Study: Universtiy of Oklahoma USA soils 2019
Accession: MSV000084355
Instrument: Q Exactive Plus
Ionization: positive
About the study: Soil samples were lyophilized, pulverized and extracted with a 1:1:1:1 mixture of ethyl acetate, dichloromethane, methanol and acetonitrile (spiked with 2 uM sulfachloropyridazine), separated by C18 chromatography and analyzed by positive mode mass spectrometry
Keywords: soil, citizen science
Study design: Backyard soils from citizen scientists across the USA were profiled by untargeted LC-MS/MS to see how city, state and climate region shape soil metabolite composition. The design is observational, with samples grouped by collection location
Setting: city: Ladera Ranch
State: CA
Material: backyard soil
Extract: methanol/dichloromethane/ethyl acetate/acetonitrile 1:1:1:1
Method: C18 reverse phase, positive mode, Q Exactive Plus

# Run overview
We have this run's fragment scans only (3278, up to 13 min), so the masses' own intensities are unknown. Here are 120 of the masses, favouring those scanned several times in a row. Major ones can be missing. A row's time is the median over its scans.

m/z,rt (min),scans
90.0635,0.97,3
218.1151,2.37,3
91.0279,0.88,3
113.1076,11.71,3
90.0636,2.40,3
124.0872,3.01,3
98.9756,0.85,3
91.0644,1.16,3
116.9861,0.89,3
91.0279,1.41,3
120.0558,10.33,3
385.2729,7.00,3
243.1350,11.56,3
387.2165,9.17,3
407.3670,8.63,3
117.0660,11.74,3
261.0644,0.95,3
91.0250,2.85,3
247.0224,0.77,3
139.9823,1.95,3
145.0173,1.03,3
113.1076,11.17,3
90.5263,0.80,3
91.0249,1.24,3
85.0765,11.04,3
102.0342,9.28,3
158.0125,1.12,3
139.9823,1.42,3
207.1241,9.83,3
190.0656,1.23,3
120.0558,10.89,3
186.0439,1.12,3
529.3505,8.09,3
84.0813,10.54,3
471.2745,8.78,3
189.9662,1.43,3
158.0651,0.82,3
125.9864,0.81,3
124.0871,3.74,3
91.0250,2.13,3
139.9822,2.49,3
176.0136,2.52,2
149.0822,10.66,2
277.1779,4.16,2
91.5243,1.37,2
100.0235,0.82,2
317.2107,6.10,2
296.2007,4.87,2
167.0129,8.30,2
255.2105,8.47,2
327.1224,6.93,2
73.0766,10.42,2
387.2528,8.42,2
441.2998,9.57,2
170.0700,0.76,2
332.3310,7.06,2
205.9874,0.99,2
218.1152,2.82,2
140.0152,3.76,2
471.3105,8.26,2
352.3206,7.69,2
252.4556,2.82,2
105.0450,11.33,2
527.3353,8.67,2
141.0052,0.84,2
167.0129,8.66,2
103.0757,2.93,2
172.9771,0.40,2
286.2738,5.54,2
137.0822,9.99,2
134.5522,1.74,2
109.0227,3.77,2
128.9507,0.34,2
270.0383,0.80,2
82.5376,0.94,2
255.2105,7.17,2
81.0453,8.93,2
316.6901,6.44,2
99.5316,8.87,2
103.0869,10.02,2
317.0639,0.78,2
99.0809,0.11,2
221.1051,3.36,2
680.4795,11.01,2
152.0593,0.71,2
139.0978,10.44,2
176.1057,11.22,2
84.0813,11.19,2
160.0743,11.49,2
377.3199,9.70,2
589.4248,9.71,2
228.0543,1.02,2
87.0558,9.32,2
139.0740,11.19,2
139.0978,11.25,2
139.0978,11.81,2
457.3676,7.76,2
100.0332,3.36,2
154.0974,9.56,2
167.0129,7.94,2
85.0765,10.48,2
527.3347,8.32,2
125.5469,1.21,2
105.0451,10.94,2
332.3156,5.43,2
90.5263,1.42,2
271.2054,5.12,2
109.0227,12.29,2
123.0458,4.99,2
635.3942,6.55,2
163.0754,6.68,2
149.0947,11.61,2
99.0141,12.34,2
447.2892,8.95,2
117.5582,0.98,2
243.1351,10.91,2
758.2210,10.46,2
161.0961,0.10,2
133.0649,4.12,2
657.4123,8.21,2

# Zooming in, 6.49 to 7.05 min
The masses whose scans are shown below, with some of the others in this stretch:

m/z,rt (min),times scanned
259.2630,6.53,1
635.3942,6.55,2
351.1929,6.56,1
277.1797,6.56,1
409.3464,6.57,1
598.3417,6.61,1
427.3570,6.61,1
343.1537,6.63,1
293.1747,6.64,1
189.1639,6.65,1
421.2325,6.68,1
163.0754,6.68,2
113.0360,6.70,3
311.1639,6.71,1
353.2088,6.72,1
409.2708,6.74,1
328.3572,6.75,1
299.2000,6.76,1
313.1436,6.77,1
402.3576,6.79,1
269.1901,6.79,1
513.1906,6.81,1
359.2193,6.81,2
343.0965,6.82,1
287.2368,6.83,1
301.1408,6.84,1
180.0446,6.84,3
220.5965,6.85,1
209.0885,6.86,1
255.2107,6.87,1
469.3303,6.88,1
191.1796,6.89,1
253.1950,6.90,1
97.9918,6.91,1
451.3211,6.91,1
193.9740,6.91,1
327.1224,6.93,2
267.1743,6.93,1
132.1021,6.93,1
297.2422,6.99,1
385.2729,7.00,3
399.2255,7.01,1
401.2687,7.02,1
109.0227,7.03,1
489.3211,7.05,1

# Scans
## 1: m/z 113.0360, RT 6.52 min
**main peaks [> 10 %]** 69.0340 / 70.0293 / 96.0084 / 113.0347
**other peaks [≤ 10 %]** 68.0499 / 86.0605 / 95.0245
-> Tentatively Uracil, O=c1cc[nH]c(=O)[nH]1 (C4H4N2O2, [M+H]+).
Peaks:
  113.0347 C4H5N2O2+ (precursor)
  96.0084 C4H2NO2+ loss of NH3
  95.0245 C4H3N2O+ loss of H2O
  70.0293 C3H4NO+ loss of HNCO
Candidates for C4H4N2O2 [M+H]+, with the chance of each:
  Uracil, O=c1cc[nH]c(=O)[nH]1: 52%
  none of these: 48%

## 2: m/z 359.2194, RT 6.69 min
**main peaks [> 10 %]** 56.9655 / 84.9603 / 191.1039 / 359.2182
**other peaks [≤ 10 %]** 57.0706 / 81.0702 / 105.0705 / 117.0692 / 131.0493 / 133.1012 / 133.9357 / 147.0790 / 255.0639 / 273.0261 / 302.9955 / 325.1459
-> Tentative composition C20H32NaO4+.
Peaks:
  359.2182 C20H32NaO4+ (precursor)
  191.1039 C10H16NaO2+
  147.0790 C8H12NaO+
  133.1012 C10H13+
  131.0493 C9H7O+
  117.0692 C9H9+
  105.0705 C8H9+
  81.0702 C6H9+
  57.0706 C4H9+

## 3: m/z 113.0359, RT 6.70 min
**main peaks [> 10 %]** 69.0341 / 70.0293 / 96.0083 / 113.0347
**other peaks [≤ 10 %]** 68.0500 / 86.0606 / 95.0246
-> Tentatively Uracil, O=c1cc[nH]c(=O)[nH]1 (C4H4N2O2, [M+H]+).
Peaks:
  113.0347 C4H5N2O2+ (precursor)
  96.0083 C4H2NO2+ loss of NH3
  95.0246 C4H3N2O+ loss of H2O
  70.0293 C3H4NO+ loss of HNCO
Candidates for C4H4N2O2 [M+H]+, with the chance of each:
  Uracil, O=c1cc[nH]c(=O)[nH]1: 52%
  none of these: 48%

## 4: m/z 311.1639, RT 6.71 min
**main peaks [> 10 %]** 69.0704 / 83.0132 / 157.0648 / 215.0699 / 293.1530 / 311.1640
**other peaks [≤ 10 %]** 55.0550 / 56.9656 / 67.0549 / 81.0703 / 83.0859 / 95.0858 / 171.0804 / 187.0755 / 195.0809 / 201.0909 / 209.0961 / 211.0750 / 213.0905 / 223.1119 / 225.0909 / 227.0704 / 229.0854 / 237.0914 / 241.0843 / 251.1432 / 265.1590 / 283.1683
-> The ion is C20H23O3+.
Peaks:
  311.1640 C20H23O3+ (precursor)
  293.1530 C20H21O2+ loss of H2O
  265.1590 C19H21O+ loss of CH2O2
  251.1432 C18H19O+ loss of C2H4O2
  237.0914 C16H13O2+ loss of C4H10O
  229.0854 C14H13O3+ loss of C6H10
  227.0704 C14H11O3+ loss of C6H12
  225.0909 C15H13O2+ loss of C5H10O
  223.1119 C16H15O+ loss of C4H8O2
  215.0699 C13H11O3+ loss of C7H12
  213.0905 C14H13O2+ loss of C6H10O
  211.0750 C14H11O2+
  209.0961 C15H13O+
  201.0909 C13H13O2+
  195.0809 C14H11O+
  187.0755 C12H11O2+
  171.0804 C12H11O+
  157.0648 C11H9O+
  95.0858 C7H11+
  83.0859 C6H11+
  83.0132 C4H3O2+
  81.0703 C6H9+
  69.0704 C5H9+
  67.0549 C5H7+
  55.0550 C4H7+

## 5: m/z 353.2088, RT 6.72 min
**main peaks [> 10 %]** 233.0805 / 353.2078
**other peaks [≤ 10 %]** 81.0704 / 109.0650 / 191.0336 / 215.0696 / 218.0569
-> Tentative composition C21H30NaO3+. Another ion of the same compound would help confirm this.

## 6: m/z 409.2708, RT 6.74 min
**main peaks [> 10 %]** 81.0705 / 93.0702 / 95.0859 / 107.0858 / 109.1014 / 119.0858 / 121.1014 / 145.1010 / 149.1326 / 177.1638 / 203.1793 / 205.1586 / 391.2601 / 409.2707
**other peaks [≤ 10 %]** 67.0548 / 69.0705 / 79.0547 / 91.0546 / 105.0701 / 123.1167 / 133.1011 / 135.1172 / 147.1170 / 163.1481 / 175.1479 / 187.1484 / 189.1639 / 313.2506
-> Precursor loses H2O to 391.2601. Small ions: 163.1481 C12H19+, 149.1326 C11H17+, 147.1170 C11H15+, 145.1010 C11H13+, 135.1172 C10H15+, 133.1011 C10H13+, 123.1167 C9H15+, 121.1014 C9H13+, 119.0858 C9H11+, 109.1014 C8H13+, 107.0858 C8H11+, 105.0701 C8H9+, 95.0859 C7H11+, 93.0702 C7H9+, 91.0546 C7H7+, 81.0705 C6H9+, 79.0547 C6H7+, 69.0705 C5H9+, 67.0548 C5H7+. Formula candidates: C20H42O6P+ 0.46; C22H37N2O5+ 0.32. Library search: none.

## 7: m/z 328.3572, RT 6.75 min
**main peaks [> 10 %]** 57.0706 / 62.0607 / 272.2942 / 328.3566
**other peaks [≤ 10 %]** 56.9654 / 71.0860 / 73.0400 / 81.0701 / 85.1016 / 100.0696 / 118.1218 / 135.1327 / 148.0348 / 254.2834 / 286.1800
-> Ion C21H46NO+, likely [M+H]+ of C21H45NO; structure open. Likely class: Organonitrogen compounds.
Peaks:
  328.3566 C21H46NO+ (precursor)
  272.2942 C17H38NO+ loss of C4H8
  118.1218 C6H16NO+
  85.1016 C6H13+
  81.0701 C6H9+
  71.0860 C5H11+
  62.0607 C2H8NO+
  57.0706 C4H9+

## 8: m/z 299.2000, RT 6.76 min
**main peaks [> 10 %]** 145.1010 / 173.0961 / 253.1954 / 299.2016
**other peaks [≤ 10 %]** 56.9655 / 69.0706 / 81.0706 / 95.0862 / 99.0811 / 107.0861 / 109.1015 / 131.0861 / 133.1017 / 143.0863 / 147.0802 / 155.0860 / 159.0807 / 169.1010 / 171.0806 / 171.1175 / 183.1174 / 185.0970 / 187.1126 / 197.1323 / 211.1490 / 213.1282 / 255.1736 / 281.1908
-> The ion is C20H27O2+.
Peaks:
  299.2016 C20H27O2+ (precursor)
  281.1908 C20H25O+ loss of H2O
  253.1954 C19H25+ loss of CH2O2
  213.1282 C15H17O+ loss of C5H10O
  211.1490 C16H19+ loss of C4H8O2
  197.1323 C15H17+
  187.1126 C13H15O+
  185.0970 C13H13O+
  183.1174 C14H15+
  173.0961 C12H13O+
  171.1175 C13H15+
  171.0806 C12H11O+
  169.1010 C13H13+
  159.0807 C11H11O+
  155.0860 C12H11+
  147.0802 C10H11O+
  145.1010 C11H13+
  143.0863 C11H11+
  133.1017 C10H13+
  131.0861 C10H11+
  109.1015 C8H13+
  107.0861 C8H11+
  99.0811 C6H11O+
  95.0862 C7H11+
  81.0706 C6H9+
  69.0706 C5H9+

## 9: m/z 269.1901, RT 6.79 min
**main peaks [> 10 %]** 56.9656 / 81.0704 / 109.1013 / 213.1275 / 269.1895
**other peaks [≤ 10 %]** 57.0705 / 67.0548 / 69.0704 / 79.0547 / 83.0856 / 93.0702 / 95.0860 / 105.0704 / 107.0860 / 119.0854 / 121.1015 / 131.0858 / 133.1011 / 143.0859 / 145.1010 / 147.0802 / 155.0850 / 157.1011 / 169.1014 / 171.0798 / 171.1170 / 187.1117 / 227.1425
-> The ion is C19H25O+.
Peaks:
  269.1895 C19H25O+ (precursor)
  227.1425 C16H19O+ loss of C3H6
  213.1275 C15H17O+ loss of C4H8
  187.1117 C13H15O+ loss of C6H10
  171.1170 C13H15+ loss of C6H10O
  171.0798 C12H11O+ loss of C7H14
  169.1014 C13H13+
  157.1011 C12H13+
  155.0850 C12H11+
  147.0802 C10H11O+
  145.1010 C11H13+
  143.0859 C11H11+
  133.1011 C10H13+
  131.0858 C10H11+
  121.1015 C9H13+
  119.0854 C9H11+
  109.1013 C8H13+
  107.0860 C8H11+
  105.0704 C8H9+
  95.0860 C7H11+
  93.0702 C7H9+
  83.0856 C6H11+
  81.0704 C6H9+
  79.0547 C6H7+
  69.0704 C5H9+
  67.0548 C5H7+
  57.0705 C4H9+

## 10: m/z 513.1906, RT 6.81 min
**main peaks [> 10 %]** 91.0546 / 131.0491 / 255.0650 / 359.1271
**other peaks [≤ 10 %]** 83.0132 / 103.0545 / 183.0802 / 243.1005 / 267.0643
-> Ion C31H29O7+, likely [M+H]+ of C31H28O7; structure open. Likely class: Diarylheptanoids.
Peaks:
  359.1271 C23H19O4+
  255.0650 C15H11O4+
  183.0802 C13H11O+
  131.0491 C9H7O+
  103.0545 C8H7+
  91.0546 C7H7+
  83.0132 C4H3O2+
Candidates for C31H28O7 [M+H]+, with the chance of each:
  COc1cc(O)c(C(c2ccccc2)c2c(O)c(C)c(O)c3c2OC(c2ccccc2)CC3=O)c(O)c1C: 10%
  none of these: 90%

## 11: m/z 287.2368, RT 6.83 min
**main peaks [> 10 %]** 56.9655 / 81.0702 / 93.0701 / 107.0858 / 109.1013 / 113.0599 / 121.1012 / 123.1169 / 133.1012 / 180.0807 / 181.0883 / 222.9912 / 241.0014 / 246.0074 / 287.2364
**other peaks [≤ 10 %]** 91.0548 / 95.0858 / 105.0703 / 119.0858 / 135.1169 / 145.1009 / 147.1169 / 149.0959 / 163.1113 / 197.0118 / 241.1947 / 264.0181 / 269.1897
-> The ion is C20H31O+.

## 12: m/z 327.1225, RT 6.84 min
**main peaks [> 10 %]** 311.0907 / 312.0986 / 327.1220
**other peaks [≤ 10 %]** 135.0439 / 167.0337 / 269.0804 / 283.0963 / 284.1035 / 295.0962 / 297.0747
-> The ion is C19H19O5+. Likely class: Flavonoids.
Peaks:
  327.1220 C19H19O5+ (precursor)
  312.0986 C18H16O5+•
  311.0907 C18H15O5+ loss of CH4
  295.0962 C18H15O4+ loss of CH4O
  284.1035 C17H16O4+•
  283.0963 C17H15O4+ loss of C2H4O
  269.0804 C16H13O4+ loss of C3H6O
  167.0337 C8H7O4+
  135.0439 C8H7O2+

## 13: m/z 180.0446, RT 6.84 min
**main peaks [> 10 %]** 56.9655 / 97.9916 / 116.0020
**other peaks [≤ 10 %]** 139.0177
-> Likely calcium adduct ion: CaC6H10N3O+.

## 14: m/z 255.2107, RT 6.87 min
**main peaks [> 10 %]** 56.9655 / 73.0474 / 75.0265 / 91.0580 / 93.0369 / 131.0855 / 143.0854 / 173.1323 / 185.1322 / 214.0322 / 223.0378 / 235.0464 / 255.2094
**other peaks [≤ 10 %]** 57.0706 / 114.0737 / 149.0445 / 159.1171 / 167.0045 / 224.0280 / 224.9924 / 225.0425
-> Tentative composition C19H27+. Some main peaks are unassigned, so the spectrum may be mixed.

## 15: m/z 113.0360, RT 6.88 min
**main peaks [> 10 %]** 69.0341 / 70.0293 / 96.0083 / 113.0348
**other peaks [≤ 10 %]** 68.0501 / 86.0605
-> Tentatively Uracil, O=c1cc[nH]c(=O)[nH]1 (C4H4N2O2, [M+H]+).
Peaks:
  113.0348 C4H5N2O2+ (precursor)
  96.0083 C4H2NO2+ loss of NH3
  70.0293 C3H4NO+ loss of HNCO
Candidates for C4H4N2O2 [M+H]+, with the chance of each:
  Uracil, O=c1cc[nH]c(=O)[nH]1: 52%
  none of these: 48%

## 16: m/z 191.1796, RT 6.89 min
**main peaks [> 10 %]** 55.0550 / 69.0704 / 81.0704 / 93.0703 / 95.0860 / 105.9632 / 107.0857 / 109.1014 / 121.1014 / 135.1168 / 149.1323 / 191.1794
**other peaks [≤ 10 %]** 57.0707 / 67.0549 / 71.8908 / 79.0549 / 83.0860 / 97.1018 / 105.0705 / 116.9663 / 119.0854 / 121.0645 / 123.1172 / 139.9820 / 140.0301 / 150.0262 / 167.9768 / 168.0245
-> The ion is C14H23+.
Peaks:
  191.1794 C14H23+ (precursor)
  149.1323 C11H17+ loss of C3H6
  135.1168 C10H15+ loss of C4H8
  123.1172 C9H15+ loss of C5H8
  121.1014 C9H13+ loss of C5H10
  119.0854 C9H11+ loss of C5H12
  109.1014 C8H13+ loss of C6H10
  107.0857 C8H11+ loss of C6H12
  105.0705 C8H9+ loss of C6H14
  97.1018 C7H13+ loss of C7H10
  95.0860 C7H11+ loss of C7H12
  93.0703 C7H9+ loss of C7H14
  83.0860 C6H11+
  81.0704 C6H9+
  79.0549 C6H7+
  69.0704 C5H9+
  67.0549 C5H7+
  57.0707 C4H9+
  55.0550 C4H7+

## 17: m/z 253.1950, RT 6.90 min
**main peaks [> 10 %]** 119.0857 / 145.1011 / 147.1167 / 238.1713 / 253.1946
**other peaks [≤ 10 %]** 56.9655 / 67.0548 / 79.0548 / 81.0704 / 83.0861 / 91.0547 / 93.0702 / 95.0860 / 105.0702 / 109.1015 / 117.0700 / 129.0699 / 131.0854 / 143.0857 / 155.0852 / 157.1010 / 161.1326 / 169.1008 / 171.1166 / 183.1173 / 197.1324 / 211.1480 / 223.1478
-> The ion is C19H25+.
Peaks:
  253.1946 C19H25+ (precursor)
  238.1713 C18H22+•
  223.1478 C17H19+ loss of C2H6
  211.1480 C16H19+ loss of C3H6
  197.1324 C15H17+ loss of C4H8
  183.1173 C14H15+ loss of C5H10
  171.1166 C13H15+ loss of C6H10
  169.1008 C13H13+ loss of C6H12
  161.1326 C12H17+ loss of C7H8
  157.1010 C12H13+ loss of C7H12
  155.0852 C12H11+ loss of C7H14
  147.1167 C11H15+
  145.1011 C11H13+
  143.0857 C11H11+
  131.0854 C10H11+
  129.0699 C10H9+
  119.0857 C9H11+
  117.0700 C9H9+
  109.1015 C8H13+
  105.0702 C8H9+
  95.0860 C7H11+
  93.0702 C7H9+
  91.0547 C7H7+
  83.0861 C6H11+
  81.0704 C6H9+
  79.0548 C6H7+
  67.0548 C5H7+

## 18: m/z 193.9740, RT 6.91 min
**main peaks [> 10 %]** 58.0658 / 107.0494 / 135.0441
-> No formula scored well. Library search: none.

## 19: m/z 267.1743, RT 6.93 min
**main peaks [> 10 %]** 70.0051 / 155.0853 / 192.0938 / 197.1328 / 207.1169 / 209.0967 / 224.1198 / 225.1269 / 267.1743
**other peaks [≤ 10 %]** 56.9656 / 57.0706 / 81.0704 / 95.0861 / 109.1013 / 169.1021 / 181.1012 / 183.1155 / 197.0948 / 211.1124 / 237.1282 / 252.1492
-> The ion is C19H23O+.
Peaks:
  267.1743 C19H23O+ (precursor)
  237.1282 C17H17O+ loss of C2H6
  225.1269 C16H17O+ loss of C3H6
  224.1198 C16H16O+•
  211.1124 C15H15O+ loss of C4H8
  209.0967 C15H13O+ loss of C4H10
  207.1169 C16H15+ loss of C3H8O
  197.1328 C15H17+ loss of C4H6O
  192.0938 C15H12+•
  181.1012 C14H13+ loss of C5H10O
  169.1021 C13H13+ loss of C6H10O
  155.0853 C12H11+
  109.1013 C8H13+
  95.0861 C7H11+
  81.0704 C6H9+
  57.0706 C4H9+

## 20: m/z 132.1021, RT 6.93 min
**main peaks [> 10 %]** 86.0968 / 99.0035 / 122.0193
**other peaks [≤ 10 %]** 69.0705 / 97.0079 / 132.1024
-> Ion C6H14NO2+, likely [M+H]+ of C6H13NO2; structure open. Likely class: Carboxylic acids and derivatives.
Peaks:
  132.1024 C6H14NO2+ (precursor)
  86.0968 C5H12N+ loss of CH2O2
  69.0705 C5H9+ loss of CH5NO2
Candidates for C6H13NO2 [M+H]+, with the chance of each:
  Leucine, CC(C)CC(N)C(=O)O: 30%
  Isoleucine, CCC(C)C(N)C(=O)O: 13%
  Norleucine, CCCCC(N)C(=O)O: 3%
  none of these: 54%

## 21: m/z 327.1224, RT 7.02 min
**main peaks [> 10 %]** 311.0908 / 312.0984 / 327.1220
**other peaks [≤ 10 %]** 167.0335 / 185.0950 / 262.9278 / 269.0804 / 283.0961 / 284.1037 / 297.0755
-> The ion is C19H19O5+. Likely class: Flavonoids.
Peaks:
  327.1220 C19H19O5+ (precursor)
  312.0984 C18H16O5+•
  311.0908 C18H15O5+ loss of CH4
  297.0755 C17H13O5+ loss of C2H6
  284.1037 C17H16O4+•
  283.0961 C17H15O4+ loss of C2H4O
  269.0804 C16H13O4+ loss of C3H6O
  167.0335 C8H7O4+

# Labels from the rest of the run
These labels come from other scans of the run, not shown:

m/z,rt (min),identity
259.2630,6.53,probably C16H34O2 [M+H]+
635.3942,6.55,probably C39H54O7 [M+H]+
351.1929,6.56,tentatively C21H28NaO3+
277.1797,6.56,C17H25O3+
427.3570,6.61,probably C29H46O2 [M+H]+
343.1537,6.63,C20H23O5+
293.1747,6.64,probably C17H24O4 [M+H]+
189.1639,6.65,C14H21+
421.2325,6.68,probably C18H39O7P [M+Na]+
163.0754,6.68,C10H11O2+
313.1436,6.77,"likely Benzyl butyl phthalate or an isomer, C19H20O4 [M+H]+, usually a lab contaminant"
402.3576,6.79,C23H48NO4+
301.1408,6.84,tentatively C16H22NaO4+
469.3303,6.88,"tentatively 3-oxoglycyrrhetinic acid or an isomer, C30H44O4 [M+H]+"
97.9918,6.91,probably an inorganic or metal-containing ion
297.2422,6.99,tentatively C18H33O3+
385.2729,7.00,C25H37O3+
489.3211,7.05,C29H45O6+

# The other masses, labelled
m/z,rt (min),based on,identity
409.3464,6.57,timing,probably [M+H-H2O]+ of the molecule that gives 427.3570 (C29H46O2)
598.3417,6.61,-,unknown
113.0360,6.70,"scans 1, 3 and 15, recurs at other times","tentatively Uracil, C4H4N2O2 [M+H]+ (perhaps background, or a peak's tail)"
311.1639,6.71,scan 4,C20H23O3+
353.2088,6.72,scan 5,tentatively C21H30NaO3+
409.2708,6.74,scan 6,unknown
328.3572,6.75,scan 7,probably C21H45NO [M+H]+
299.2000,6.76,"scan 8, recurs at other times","C20H27O2+ (perhaps background, or a peak's tail)"
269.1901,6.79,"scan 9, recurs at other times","C19H25O+ (perhaps background, or a peak's tail)"
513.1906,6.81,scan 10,probably C31H28O7 [M+H]+
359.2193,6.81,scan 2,tentatively C20H32NaO4+
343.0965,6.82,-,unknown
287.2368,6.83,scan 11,probably C20H31O+
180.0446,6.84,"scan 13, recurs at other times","probably a calcium adduct ion (perhaps background, or a peak's tail)"
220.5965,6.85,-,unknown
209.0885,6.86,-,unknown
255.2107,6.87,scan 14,tentatively C19H27+ (the spectrum may be mixed)
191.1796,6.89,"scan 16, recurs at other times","C14H23+ (perhaps background, or a peak's tail)"
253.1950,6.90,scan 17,C19H25+
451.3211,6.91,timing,probably [M+H-H2O]+ of the molecule that gives 469.3303 (tentatively 3-oxoglycyrrhetinic acid or an isomer)
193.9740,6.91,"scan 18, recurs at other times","unknown (perhaps background, or a peak's tail)"
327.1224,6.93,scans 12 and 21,C19H19O5+
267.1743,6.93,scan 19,C19H23O+
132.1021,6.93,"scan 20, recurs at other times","probably C6H13NO2 [M+H]+ (perhaps background, or a peak's tail)"
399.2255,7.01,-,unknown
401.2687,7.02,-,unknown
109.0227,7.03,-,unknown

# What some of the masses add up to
- At 6.61 min, 2 masses probably come from one molecule, C29H46O2: 427.3570 [M+H]+ and 409.3464 [M+H-H2O]+.
- At 6.88 min, 2 masses probably come from one molecule, tentatively 3-oxoglycyrrhetinic acid or an isomer (C30H44O4): 469.3303 [M+H]+ and 451.3211 [M+H-H2O]+.